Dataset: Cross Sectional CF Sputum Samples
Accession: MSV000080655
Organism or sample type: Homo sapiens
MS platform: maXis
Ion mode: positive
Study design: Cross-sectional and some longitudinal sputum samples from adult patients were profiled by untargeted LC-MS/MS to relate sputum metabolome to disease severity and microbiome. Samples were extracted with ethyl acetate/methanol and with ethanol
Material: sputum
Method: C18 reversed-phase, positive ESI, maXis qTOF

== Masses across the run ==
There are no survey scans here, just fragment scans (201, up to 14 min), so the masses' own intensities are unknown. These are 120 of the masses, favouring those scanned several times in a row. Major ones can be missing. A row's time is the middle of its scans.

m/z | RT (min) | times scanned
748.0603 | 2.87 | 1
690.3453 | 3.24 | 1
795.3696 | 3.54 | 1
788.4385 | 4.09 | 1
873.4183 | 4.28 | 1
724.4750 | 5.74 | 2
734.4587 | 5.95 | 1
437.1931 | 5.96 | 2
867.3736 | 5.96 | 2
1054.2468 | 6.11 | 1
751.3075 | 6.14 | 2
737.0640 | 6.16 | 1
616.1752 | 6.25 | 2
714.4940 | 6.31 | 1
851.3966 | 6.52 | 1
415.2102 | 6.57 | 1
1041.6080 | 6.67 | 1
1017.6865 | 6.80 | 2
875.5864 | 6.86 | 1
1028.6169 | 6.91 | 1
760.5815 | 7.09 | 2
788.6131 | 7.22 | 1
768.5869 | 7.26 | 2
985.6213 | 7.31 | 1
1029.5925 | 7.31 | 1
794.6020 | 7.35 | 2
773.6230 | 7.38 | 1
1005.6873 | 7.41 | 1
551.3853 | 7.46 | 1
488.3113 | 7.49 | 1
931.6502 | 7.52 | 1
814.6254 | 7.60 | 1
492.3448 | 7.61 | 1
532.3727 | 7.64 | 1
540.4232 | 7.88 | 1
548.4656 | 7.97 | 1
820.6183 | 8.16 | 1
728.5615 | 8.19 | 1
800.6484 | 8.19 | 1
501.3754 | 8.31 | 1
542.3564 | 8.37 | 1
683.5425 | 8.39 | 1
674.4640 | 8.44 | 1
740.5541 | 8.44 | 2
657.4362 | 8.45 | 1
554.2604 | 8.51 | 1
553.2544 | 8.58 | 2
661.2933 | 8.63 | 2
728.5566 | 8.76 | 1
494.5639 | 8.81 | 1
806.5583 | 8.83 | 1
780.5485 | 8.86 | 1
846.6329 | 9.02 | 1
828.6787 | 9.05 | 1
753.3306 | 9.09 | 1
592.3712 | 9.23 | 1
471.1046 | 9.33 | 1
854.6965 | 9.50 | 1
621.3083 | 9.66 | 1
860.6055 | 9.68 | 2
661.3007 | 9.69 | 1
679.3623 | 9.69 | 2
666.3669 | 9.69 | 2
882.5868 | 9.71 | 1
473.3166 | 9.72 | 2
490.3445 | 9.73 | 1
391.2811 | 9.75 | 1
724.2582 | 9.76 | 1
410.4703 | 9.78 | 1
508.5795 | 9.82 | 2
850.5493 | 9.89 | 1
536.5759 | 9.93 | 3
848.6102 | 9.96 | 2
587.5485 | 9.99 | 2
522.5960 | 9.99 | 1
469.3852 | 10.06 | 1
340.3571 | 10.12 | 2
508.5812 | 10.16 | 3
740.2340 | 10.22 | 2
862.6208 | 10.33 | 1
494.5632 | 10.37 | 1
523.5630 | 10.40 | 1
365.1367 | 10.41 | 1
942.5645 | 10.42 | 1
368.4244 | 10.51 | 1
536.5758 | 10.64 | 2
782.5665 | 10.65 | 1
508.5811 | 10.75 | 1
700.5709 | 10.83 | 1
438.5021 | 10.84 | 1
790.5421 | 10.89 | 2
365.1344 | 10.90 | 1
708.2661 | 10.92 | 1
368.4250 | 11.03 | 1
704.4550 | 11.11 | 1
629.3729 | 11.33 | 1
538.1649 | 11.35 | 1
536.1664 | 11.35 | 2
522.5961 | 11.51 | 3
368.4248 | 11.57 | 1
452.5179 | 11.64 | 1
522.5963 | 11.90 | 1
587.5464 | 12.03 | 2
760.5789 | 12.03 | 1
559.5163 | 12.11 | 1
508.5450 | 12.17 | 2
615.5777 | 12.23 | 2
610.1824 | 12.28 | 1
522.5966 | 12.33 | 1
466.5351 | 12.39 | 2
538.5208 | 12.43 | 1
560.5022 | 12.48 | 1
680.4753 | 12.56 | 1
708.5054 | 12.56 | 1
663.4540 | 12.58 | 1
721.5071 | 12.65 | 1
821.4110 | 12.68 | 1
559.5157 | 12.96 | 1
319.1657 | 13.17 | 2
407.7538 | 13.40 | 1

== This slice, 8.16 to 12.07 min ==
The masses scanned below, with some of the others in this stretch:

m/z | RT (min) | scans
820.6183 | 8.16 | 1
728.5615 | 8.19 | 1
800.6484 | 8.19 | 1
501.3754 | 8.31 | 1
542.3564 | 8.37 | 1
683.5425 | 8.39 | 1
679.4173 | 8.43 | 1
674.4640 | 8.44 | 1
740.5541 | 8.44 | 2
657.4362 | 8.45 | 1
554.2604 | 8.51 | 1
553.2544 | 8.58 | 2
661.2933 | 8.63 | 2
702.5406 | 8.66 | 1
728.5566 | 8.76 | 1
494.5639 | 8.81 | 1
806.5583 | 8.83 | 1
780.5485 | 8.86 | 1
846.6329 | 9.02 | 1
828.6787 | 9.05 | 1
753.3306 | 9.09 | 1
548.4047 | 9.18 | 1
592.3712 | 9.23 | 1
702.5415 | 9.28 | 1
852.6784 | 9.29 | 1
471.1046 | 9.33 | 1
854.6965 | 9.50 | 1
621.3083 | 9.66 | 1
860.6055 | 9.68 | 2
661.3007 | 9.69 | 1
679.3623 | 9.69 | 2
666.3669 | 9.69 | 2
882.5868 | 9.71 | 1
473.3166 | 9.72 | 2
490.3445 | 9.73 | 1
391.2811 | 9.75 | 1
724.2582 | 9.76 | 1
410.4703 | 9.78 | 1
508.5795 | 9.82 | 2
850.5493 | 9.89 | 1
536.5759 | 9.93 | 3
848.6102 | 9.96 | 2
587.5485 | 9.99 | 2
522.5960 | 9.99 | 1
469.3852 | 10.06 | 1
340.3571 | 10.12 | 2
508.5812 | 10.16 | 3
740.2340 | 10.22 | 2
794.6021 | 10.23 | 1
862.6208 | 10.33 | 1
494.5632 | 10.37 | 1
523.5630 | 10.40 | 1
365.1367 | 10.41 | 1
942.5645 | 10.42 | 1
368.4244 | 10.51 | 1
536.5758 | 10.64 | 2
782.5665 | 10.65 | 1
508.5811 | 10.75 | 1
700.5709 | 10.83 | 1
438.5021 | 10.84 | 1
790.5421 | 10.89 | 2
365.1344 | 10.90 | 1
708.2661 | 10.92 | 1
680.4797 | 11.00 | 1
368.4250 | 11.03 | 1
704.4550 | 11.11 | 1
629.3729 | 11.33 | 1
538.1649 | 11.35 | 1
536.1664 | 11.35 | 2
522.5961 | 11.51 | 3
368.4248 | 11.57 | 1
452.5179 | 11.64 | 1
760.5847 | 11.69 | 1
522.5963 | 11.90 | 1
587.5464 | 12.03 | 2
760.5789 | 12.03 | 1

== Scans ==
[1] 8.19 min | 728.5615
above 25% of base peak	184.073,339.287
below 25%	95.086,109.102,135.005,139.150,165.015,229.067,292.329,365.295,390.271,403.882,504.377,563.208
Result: Composition C41H79NO7P+; not identified further. A better scan would help confirm this.

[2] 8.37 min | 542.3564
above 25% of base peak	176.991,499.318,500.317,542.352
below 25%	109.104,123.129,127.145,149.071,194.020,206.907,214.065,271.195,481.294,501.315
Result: Best ion formula, uncertain: C27H54NNaO6P+. A better scan would help confirm this.

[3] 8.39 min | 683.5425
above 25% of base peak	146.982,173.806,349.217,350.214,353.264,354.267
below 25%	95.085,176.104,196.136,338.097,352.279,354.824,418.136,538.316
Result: Composition C38H76NaO8+; not identified further. A better scan would help confirm this. Some main peaks are unassigned, so the spectrum may be mixed.

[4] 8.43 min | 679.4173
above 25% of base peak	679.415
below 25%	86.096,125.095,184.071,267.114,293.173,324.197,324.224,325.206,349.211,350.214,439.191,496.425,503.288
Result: Fragments with one fitting formula: 86.096 C5H12N+. Formula: undetermined. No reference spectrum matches.

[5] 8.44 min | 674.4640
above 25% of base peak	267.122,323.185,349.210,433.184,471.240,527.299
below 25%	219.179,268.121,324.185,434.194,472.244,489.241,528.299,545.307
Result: Best ion formula, uncertain: C39H64NO8+. Estimated probability 0.89. Class: Benzene and substituted derivatives. A better scan would help confirm this.
Peaks:
545.307 C31H45O8+ (loss of C8H19N)
434.194 C23H30O8+•
433.184 C23H29O8+
323.185 C18H27O5+
267.122 C14H19O5+

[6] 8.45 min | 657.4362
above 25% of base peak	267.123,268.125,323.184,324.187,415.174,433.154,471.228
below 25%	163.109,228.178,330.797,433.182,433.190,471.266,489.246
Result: Composition C39H61O8+; not identified further. A better scan would help confirm this.

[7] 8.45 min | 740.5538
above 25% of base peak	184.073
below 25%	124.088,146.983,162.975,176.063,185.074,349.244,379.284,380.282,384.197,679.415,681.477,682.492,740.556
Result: A weak lead: PC O-34:4, C42H78NO7P, [M+H]+. Estimated probability 0.57.
Peaks:
740.556 C42H79NO7P+ (precursor)
682.492 C39H71O7P+•
379.284 C23H39O4+

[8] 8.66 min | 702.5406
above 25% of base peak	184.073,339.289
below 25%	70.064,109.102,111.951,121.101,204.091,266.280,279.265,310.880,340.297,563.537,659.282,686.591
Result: Best ion formula, uncertain: C39H77NO7P+. Estimated probability 0.78. Class: Glycerophospholipids.
Peaks:
563.537 C37H71O3+ (loss of C2H6NO4P)
339.289 C21H39O3+
121.101 C9H13+
109.102 C8H13+

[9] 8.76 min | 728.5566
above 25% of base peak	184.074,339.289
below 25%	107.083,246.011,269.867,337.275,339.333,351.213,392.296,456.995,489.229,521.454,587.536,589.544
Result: Best ion formula, uncertain: C41H79NO7P+. Estimated probability 0.64. Class: Glycerophospholipids.
Peaks:
587.536 C39H71O3+ (loss of C2H8NO4P)
521.454 C33H61O4+
392.296 C27H38NO+
339.289 C21H39O3+
337.275 C21H37O3+

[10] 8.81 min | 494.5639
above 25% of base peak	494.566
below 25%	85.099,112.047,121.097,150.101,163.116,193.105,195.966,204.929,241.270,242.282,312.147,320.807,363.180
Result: Best ion formula, uncertain: C34H72N+.

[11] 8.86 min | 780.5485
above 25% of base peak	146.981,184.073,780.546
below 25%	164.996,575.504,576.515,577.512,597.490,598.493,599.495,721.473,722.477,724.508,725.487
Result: Probably PC 36:5, C44H78NO8P, as [M+H]+. Estimated probability 0.75.
Peaks:
780.546 C44H79NO8P+ (precursor)
598.493 C35H69NO4P+ (loss of C9H10O4)
575.504 C37H67O4+
164.996 C4H6O5P+

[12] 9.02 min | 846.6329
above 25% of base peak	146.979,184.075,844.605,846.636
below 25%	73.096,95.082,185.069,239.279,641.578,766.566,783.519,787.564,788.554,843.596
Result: Best ion formula, uncertain: C48H90NNaO7P+. Estimated probability 0.72. Class: Glycerophospholipids. This ion alone may not settle the call.
Peaks:
846.636 C48H90NNaO7P+ (precursor)
788.554 C44H80NNaO7P+ (loss of C4H10)
787.564 C45H81NaO7P+ (loss of C3H9N)

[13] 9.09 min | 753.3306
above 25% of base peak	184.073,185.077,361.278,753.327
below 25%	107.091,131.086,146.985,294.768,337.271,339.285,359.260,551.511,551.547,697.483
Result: Fragments with one fitting formula: 131.086 C10H11+. Formula: undetermined. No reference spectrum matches.

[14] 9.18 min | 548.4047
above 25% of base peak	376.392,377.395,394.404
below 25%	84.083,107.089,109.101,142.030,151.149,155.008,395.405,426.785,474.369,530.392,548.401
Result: A weak lead: LPE O-24:2, C29H58NO6P, [M+H]+. A better scan would help confirm this. Estimated probability 0.57.
Peaks:
548.401 C29H59NO6P+ (precursor)
474.369 C26H53NO4P+ (loss of C3H6O2)
394.404 C26H52NO+ (loss of C3H7O5P)
376.392 C26H50N+ (loss of C3H9O6P)
151.149 C11H19+
109.101 C8H13+

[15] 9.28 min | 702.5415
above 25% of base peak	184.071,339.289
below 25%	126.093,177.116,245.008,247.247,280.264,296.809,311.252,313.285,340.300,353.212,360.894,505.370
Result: Best ion formula, uncertain: C39H77NO7P+.

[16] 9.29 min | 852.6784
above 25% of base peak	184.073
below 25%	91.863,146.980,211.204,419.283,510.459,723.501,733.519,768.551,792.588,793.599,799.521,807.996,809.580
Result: A weak lead: PC O-42:4, C50H94NO7P, [M+H]+. A better scan would help confirm this. Estimated probability 0.66.

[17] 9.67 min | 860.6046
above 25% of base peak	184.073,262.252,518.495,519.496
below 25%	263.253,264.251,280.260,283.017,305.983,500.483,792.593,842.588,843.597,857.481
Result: Ion C46H86NO13+, likely [M+H]+ of C46H85NO13; structure open. Estimated probability 0.79. Class: Sphingolipids.
Peaks:
518.495 C34H64NO2+
500.483 C34H62NO+
262.252 C18H32N+

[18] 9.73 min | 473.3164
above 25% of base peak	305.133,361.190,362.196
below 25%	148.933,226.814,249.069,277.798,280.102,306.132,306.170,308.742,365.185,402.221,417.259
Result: Composition C29H46O3P+; not identified further. A better scan would help confirm this.

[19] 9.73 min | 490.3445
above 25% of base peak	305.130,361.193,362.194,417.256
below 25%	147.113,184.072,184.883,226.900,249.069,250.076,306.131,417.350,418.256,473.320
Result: Best ion formula, uncertain: C31H44N3O2+. A better scan would help confirm this. Estimated probability 0.75.
Peaks:
417.256 C27H33N2O2+ (loss of C4H11N)
361.193 C23H25N2O2+ (loss of C8H19N)
305.130 C19H17N2O2+ (loss of C12H27N)
147.113 C6H15N2O2+

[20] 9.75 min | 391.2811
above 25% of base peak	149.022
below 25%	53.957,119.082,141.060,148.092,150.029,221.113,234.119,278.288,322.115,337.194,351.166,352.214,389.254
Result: Composition C24H39O4+; not identified further. A better scan would help confirm this. Some main peaks are unassigned, so the spectrum may be mixed.

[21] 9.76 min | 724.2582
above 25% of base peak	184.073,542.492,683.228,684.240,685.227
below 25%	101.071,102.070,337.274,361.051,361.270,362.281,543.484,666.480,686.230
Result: Fragments with one fitting formula: 101.071 C4H9N2O+. Formula candidates: C26H43N7O15P+, score 0.08. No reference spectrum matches.

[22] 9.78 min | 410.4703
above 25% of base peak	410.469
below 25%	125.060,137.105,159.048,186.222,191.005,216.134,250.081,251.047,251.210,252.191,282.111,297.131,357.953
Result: Best ion formula, uncertain: C28H60N+. A better scan would help confirm this.

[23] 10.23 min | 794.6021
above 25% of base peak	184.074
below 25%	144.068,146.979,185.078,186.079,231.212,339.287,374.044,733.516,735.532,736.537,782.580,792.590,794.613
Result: A weak lead: PC O-38:5, C46H84NO7P, [M+H]+. Estimated probability 0.57.
Peaks:
794.613 C46H85NO7P+ (precursor)
736.537 C43H77O7P+•
735.532 C43H76O7P+ (loss of C3H9N)
339.287 C21H39O3+
231.212 C17H27+

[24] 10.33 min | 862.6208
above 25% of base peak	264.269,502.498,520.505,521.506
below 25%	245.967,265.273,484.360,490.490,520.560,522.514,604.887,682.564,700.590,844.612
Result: Probably Hex2Cer 34:1;O2, C46H87NO13, as [M+H]+. Estimated probability 0.86.
Peaks:
844.612 C46H86NO12+ (loss of H2O)
700.590 C44H78NO5+
682.564 C40H76NO7+ (loss of C6H12O6)
520.505 C34H66NO2+
502.498 C34H64NO+
484.360 C27H50NO6+
264.269 C18H34N+

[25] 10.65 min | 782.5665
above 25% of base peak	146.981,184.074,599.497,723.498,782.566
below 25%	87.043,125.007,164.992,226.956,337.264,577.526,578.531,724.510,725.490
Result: Best ion formula, uncertain: C42H82NNaO8P+. Estimated probability 0.64. Class: Glycerophospholipids.
Peaks:
782.566 C42H82NNaO8P+ (precursor)
723.498 C39H73NaO8P+ (loss of C3H9N)
164.992 C2H7NaO5P+
146.981 C2H5NaO4P+
87.043 C4H7O2+

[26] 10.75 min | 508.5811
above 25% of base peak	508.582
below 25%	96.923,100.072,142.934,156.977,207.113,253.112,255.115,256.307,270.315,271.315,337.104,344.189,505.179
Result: Best ion formula, uncertain: C35H74N+. A better scan would help confirm this.

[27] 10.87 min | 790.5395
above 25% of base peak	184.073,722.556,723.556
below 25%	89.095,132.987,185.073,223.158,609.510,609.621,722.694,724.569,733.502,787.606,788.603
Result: Best ion formula, uncertain: C45H77NO8P+.

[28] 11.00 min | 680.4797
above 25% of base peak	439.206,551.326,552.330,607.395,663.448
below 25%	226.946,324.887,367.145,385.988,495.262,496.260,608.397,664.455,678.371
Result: Best ion formula, uncertain: C42H67NO4P+. This spectrum alone may not be enough to confirm it. Some main peaks are unassigned, so the spectrum may be mixed.

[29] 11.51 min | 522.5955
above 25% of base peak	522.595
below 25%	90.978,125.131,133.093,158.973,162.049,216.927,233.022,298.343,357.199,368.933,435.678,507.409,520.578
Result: Best ion formula, uncertain: C36H76N+. Some main peaks are unassigned, so the spectrum may be mixed.

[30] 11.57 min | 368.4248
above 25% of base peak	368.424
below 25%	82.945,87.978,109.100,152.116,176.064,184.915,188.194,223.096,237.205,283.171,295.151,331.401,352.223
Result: Best ion formula, uncertain: C25H54N+.

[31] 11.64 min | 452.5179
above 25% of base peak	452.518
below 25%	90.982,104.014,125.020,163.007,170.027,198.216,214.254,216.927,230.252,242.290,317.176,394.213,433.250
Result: Best ion formula, uncertain: C31H66N+.

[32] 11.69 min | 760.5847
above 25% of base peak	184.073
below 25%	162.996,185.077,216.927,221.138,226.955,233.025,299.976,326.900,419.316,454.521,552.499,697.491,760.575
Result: Probably PC 34:1, C42H82NO8P, as [M+H]+. Estimated probability 0.74.
Peaks:
552.499 C34H66NO4+

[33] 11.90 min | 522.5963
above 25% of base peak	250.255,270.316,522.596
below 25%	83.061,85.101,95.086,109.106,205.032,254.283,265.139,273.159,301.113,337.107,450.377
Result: Best ion formula, uncertain: C36H76N+.

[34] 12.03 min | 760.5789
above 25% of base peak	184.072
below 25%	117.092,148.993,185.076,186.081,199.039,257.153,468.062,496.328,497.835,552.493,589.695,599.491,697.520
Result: Best ion formula, uncertain: C42H83NO8P+. Estimated probability 0.57.
Peaks:
697.520 C40H74O7P+
199.039 C12H7O3+
117.092 C6H13O2+

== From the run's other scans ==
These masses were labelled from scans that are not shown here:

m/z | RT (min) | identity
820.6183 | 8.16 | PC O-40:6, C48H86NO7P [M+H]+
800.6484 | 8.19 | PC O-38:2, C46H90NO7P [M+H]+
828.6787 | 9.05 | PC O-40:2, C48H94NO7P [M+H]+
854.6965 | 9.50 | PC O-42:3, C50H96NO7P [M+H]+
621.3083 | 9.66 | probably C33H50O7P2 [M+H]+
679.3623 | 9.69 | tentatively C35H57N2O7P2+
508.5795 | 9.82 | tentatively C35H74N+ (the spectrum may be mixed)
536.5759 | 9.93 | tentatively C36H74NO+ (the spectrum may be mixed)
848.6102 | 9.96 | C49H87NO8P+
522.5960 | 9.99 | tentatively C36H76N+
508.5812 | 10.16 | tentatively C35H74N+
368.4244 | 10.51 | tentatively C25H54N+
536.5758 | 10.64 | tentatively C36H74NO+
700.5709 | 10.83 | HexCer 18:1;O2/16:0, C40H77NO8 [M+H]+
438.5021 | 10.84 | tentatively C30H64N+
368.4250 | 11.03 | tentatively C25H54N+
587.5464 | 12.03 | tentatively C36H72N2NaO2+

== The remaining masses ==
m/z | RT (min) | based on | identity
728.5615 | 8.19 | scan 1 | probably C41H79NO7P+
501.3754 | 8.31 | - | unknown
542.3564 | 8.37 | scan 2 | tentatively C27H54NNaO6P+
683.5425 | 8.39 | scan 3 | probably C38H76NaO8+ (the spectrum may be mixed)
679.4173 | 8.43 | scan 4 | unknown
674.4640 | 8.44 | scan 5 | tentatively C39H64NO8+
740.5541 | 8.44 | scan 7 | tentatively PC O-34:4, C42H78NO7P [M+H]+
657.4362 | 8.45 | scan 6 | probably C39H61O8+
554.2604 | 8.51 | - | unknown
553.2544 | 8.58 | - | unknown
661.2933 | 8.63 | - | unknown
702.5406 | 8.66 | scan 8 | tentatively C39H77NO7P+
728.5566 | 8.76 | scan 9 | tentatively C41H79NO7P+
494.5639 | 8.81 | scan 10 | tentatively C34H72N+
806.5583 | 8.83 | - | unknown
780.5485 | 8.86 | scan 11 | likely PC 36:5, C44H78NO8P [M+H]+
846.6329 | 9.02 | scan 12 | tentatively C48H90NNaO7P+
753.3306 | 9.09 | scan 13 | unknown
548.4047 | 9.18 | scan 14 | tentatively LPE O-24:2, C29H58NO6P [M+H]+
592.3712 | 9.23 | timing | probably [M+2Na-H]+ of the molecule that gives 548.4047 (tentatively LPE O-24:2)
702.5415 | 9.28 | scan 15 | tentatively C39H77NO7P+
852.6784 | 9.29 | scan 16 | tentatively PC O-42:4, C50H94NO7P [M+H]+
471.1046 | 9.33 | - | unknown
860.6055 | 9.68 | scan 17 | probably C46H85NO13 [M+H]+
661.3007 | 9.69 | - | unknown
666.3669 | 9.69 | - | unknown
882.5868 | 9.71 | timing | probably [M+Na]+ of the molecule that gives 860.6055 (C46H85NO13)
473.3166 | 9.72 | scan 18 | probably C29H46O3P+
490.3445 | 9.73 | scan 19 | tentatively C31H44N3O2+
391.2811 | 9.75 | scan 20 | probably C24H39O4+ (the spectrum may be mixed)
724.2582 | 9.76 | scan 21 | unknown
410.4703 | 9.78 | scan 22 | tentatively C28H60N+
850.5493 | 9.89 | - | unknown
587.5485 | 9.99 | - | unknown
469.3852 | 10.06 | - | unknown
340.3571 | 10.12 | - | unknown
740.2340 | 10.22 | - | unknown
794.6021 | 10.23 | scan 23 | tentatively PC O-38:5, C46H84NO7P [M+H]+
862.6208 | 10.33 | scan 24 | likely Hex2Cer 34:1;O2, C46H87NO13 [M+H]+
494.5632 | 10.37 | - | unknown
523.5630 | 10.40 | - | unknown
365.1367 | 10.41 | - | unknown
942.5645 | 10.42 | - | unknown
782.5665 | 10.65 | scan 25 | tentatively C42H82NNaO8P+
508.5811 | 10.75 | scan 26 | tentatively C35H74N+
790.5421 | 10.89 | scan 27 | tentatively C45H77NO8P+
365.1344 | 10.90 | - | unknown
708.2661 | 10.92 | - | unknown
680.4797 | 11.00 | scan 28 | tentatively C42H67NO4P+ (the spectrum may be mixed)
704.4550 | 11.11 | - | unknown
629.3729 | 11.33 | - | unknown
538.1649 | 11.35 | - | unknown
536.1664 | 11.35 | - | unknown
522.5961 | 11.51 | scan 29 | tentatively C36H76N+ (the spectrum may be mixed)
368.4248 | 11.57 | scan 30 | tentatively C25H54N+
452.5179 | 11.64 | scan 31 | tentatively C31H66N+
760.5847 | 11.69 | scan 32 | likely PC 34:1, C42H82NO8P [M+H]+
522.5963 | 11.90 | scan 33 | tentatively C36H76N+
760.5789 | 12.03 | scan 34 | tentatively C42H83NO8P+

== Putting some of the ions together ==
- At 9.18 min, 2 masses probably come from one molecule, tentatively LPE O-24:2 (C29H58NO6P): 548.4047 [M+H]+ and 592.3712 [M+2Na-H]+.
- At 9.68 min, 2 masses probably come from one molecule, C46H85NO13: 860.6055 [M+H]+ and 882.5868 [M+Na]+.